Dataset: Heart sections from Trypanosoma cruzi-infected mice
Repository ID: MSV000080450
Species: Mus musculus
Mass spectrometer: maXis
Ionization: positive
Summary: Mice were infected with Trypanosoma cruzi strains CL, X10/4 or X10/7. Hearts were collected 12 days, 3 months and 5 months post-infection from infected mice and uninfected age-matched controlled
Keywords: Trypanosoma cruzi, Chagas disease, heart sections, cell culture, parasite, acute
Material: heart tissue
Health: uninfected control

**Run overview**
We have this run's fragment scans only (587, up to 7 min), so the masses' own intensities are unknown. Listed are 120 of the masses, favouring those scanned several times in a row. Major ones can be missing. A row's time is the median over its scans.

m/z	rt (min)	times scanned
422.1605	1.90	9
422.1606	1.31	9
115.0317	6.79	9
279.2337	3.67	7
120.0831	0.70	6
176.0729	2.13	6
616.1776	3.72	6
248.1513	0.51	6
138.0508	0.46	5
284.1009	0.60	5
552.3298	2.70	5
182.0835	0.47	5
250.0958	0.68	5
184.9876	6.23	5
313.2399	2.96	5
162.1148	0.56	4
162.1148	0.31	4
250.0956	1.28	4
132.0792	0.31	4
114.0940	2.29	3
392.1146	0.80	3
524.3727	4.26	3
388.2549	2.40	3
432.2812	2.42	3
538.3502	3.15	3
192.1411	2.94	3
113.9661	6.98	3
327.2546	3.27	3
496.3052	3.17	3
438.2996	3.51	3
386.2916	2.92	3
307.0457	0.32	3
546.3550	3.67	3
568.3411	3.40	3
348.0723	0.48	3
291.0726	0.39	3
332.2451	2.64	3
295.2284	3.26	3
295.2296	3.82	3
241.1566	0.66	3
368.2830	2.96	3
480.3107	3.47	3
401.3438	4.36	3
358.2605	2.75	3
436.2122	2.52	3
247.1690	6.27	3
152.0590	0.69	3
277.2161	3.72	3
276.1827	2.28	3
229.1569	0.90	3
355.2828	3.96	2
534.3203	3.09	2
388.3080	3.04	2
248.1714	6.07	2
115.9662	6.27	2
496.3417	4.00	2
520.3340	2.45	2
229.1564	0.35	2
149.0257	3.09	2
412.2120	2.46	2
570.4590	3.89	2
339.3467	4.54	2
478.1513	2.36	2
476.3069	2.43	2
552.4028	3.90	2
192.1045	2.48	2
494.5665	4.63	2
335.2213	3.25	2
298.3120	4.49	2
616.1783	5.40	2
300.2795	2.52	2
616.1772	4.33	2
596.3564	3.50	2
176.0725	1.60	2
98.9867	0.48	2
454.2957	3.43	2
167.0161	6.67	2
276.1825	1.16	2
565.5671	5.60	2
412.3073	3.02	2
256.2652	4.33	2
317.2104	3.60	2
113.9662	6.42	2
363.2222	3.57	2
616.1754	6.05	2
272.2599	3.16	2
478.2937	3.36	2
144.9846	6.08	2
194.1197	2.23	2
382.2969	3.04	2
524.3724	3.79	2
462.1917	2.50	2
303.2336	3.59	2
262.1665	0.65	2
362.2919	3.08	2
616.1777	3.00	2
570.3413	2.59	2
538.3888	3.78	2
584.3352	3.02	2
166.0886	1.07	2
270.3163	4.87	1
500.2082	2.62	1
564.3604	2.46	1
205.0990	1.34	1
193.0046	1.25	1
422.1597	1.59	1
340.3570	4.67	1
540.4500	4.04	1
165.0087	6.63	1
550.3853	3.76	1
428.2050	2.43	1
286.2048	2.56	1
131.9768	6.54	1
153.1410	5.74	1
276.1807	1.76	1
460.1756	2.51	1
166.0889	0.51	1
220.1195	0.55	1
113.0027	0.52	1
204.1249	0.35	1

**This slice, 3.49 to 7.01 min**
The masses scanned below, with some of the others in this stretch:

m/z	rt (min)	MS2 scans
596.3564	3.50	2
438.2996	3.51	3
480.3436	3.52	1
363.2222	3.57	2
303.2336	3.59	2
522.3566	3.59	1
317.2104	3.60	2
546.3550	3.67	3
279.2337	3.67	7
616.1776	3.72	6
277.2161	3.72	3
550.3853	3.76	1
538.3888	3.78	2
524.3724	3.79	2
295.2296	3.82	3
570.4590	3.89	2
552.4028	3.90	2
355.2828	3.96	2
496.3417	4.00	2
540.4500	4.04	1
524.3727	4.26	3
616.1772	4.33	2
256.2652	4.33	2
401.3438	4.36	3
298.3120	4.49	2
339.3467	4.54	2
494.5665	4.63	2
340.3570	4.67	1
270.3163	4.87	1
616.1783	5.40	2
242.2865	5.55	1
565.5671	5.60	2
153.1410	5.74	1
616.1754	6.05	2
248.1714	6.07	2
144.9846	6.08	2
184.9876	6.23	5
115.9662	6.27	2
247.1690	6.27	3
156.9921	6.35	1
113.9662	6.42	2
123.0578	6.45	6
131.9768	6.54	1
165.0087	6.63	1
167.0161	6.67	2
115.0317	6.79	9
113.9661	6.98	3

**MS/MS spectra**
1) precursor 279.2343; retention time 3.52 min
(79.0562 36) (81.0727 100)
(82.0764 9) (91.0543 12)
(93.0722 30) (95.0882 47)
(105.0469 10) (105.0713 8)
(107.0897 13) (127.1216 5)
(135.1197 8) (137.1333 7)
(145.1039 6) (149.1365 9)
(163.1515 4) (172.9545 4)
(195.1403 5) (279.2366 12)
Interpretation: Composition C18H31O2+; not identified further. This scan alone may not settle the call. Much of the strong signal is not assigned to this ion.

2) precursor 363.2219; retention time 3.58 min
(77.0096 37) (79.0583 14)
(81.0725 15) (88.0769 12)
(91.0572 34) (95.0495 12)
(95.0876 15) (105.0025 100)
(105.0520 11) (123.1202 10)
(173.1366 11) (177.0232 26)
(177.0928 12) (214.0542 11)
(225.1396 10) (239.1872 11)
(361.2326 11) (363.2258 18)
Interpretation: Best ion formula, uncertain: C18H35O5S+. This scan alone may not settle the call. Much of the strong signal is not assigned to this ion.

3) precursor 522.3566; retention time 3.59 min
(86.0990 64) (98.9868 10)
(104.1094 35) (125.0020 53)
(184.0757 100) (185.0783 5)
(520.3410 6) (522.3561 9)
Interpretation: Composition C26H53NO7P+; not identified further.
Fragment ions: 184.0757 = C12H10NO+; 522.3561 = C26H53NO7P+ precursor

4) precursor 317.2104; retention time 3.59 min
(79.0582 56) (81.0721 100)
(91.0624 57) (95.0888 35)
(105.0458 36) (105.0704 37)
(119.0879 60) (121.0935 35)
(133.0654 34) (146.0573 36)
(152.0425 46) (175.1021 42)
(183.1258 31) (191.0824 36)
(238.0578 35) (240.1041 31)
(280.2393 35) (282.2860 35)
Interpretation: Small ions: 105.0704 C8H9+.

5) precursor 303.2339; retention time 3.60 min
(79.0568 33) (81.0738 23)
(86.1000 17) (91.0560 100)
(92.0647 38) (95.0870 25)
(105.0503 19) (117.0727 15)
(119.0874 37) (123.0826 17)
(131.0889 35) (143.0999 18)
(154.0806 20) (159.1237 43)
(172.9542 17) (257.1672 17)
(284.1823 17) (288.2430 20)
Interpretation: Best ion formula, uncertain: C20H31O2+. Much of the strong signal is not assigned to this ion.

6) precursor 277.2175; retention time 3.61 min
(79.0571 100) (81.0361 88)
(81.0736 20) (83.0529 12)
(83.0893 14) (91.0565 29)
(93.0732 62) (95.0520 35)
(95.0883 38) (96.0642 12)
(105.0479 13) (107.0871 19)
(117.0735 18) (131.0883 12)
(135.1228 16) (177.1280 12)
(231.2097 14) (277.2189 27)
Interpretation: Best ion formula, uncertain: C18H29O2+. Much of the strong signal is not assigned to this ion.

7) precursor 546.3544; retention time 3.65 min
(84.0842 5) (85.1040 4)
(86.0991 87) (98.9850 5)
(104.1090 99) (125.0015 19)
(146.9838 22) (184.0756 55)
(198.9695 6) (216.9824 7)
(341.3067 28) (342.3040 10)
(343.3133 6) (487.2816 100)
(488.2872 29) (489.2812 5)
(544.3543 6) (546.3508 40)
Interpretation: A weak lead: LPC 18:0, C26H54NO7P, [M+Na]+.
Fragment ions: 146.9838 = C4H4O4P+; 184.0756 = C12H10NO+; 341.3067 = C21H41O3+; 487.2816 = C23H45NaO7P+ loss of C3H9N; 546.3508 = C26H54NNaO7P+ precursor

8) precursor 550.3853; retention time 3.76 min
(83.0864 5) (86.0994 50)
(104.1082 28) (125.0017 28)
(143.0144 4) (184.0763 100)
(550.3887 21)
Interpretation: Composition C28H57NO7P+; not identified further.
Fragment ions: 83.0864 = C6H11+; 104.1082 = C5H14NO+; 184.0763 = C12H10NO+; 550.3887 = C28H57NO7P+ precursor

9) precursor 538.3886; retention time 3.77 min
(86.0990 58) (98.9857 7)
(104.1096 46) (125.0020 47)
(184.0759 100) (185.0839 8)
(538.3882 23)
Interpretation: [M+H]+ of LPC 19:0, C27H56NO7P; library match, given at the level the spectrum supports.
Fragment ions: 98.9857 = H4O4P+; 184.0759 = C12H10NO+; 538.3882 = C27H57NO7P+ precursor

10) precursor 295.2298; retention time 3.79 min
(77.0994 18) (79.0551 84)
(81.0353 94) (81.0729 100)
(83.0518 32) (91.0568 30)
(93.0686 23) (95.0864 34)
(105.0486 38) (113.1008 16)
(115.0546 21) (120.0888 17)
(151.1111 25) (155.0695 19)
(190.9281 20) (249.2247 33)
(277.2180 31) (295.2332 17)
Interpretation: Best ion formula, uncertain: C18H31O3+. Much of the strong signal is not assigned to this ion.

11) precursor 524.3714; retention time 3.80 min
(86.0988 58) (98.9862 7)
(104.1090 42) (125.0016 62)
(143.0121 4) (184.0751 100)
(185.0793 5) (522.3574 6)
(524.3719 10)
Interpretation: C26H54NO7P, seen as [M+H]+: LPC 18:0. The isomer LPC 18:0 or its isomer PC O-18:0 fits about as well.

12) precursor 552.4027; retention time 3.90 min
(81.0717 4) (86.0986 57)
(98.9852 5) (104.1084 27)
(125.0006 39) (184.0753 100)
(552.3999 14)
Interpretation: LPC 20:0, C28H58NO7P, [M+H]+; lysophosphatidylcholine by its class-specific fragments.
Fragment ions: 98.9852 = H4O4P+; 104.1084 = C5H14NO+; 125.0006 = C2H6O4P+; 552.3999 = C28H59NO7P+ precursor

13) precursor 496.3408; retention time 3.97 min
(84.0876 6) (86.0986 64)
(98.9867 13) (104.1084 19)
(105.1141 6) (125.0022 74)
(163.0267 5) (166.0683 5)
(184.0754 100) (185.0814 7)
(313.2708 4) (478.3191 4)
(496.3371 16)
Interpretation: [M+H]+ of LPC 16:0, C24H50NO7P (rule-based lipid annotation).
Fragment ions: 104.1084 = C5H14NO+; 496.3371 = C24H51NO7P+ precursor

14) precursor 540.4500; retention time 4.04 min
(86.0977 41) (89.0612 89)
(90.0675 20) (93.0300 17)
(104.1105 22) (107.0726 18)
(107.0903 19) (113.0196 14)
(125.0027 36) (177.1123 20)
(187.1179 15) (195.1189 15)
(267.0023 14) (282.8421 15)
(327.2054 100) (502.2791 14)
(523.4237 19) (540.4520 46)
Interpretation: Best ion formula, uncertain: C28H62NO8+. This scan alone may not settle the call.

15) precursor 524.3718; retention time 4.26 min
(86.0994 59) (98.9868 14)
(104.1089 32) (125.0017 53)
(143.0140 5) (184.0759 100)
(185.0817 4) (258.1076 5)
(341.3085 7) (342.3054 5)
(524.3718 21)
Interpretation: C26H54NO7P, seen as [M+H]+: LPC 18:0. The spectrum does not separate it from LPC 18:0 or its isomer PC O-18:0.
Fragment ions: 184.0759 = C12H10NO+; 524.3718 = C26H55NO7P+ precursor

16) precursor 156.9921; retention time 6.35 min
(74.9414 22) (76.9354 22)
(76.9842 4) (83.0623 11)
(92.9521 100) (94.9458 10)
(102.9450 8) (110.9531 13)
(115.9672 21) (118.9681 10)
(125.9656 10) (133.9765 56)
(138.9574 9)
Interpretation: Likely inorganic or metal-containing ion.

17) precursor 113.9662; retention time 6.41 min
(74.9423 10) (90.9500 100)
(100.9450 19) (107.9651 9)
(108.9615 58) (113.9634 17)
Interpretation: Likely inorganic or metal-containing ion. This scan alone may not settle the call.

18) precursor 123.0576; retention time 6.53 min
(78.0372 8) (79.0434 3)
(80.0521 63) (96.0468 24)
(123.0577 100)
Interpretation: Mass differences fit HCN to 96.0468, HNCO to 80.0521, CH3NO to 78.0372.

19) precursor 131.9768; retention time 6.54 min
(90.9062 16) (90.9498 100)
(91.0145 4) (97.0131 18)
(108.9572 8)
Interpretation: Likely inorganic or metal-containing ion. This scan alone may not settle the call.

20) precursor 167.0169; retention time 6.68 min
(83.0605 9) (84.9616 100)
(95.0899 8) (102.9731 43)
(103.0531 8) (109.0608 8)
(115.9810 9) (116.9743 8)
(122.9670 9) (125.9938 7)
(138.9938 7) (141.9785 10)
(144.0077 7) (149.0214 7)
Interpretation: Likely inorganic or metal-containing ion. This scan alone may not settle the call.

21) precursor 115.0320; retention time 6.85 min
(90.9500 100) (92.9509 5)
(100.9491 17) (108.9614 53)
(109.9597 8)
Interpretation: Likely inorganic or metal-containing ion.

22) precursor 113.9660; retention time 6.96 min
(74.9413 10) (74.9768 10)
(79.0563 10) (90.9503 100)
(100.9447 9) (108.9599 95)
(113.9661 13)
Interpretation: Likely inorganic or metal-containing ion. This scan alone may not settle the call.

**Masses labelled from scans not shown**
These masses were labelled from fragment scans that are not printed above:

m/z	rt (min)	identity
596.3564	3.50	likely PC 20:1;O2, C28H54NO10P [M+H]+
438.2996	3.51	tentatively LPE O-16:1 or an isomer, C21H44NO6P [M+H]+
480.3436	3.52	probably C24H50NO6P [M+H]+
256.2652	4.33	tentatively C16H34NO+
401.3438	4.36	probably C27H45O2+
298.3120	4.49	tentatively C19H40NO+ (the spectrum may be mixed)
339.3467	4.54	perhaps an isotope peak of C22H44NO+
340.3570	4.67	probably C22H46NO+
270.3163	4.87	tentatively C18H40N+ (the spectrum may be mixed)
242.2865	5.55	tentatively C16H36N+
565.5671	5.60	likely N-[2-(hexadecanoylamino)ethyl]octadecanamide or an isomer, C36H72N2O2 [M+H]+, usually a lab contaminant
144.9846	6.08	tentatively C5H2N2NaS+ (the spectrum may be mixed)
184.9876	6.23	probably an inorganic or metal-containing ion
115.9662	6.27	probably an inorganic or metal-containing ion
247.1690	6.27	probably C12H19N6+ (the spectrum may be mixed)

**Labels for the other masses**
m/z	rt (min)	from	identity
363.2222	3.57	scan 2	tentatively C18H35O5S+ (the spectrum may be mixed)
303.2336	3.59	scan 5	tentatively C20H31O2+ (the spectrum may be mixed)
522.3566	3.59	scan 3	C26H53NO7P+
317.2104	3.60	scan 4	unknown
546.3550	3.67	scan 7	tentatively LPC 18:0, C26H54NO7P [M+Na]+
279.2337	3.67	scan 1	probably C18H31O2+ (the spectrum may be mixed)
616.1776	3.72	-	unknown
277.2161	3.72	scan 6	tentatively C18H29O2+ (the spectrum may be mixed)
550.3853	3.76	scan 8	C28H57NO7P+
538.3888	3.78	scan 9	putatively LPC 19:0, C27H56NO7P [M+H]+
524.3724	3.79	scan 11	putatively LPC 18:0 or an isomer, C26H54NO7P [M+H]+
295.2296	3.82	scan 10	tentatively C18H31O3+ (the spectrum may be mixed)
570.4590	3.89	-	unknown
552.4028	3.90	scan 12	LPC 20:0, C28H58NO7P [M+H]+
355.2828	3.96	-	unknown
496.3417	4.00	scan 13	LPC 16:0, C24H50NO7P [M+H]+
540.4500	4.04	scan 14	tentatively C28H62NO8+
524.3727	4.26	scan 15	putatively LPC 18:0 or an isomer, C26H54NO7P [M+H]+
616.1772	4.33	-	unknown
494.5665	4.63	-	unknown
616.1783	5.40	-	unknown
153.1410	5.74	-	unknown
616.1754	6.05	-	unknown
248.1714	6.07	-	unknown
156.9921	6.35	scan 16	probably an inorganic or metal-containing ion
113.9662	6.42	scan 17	probably an inorganic or metal-containing ion
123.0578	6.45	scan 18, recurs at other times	unknown (perhaps background, or a peak's tail)
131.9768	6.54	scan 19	probably an inorganic or metal-containing ion
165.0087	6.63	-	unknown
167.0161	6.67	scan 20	probably an inorganic or metal-containing ion
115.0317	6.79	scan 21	probably an inorganic or metal-containing ion
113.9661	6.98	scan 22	probably an inorganic or metal-containing ion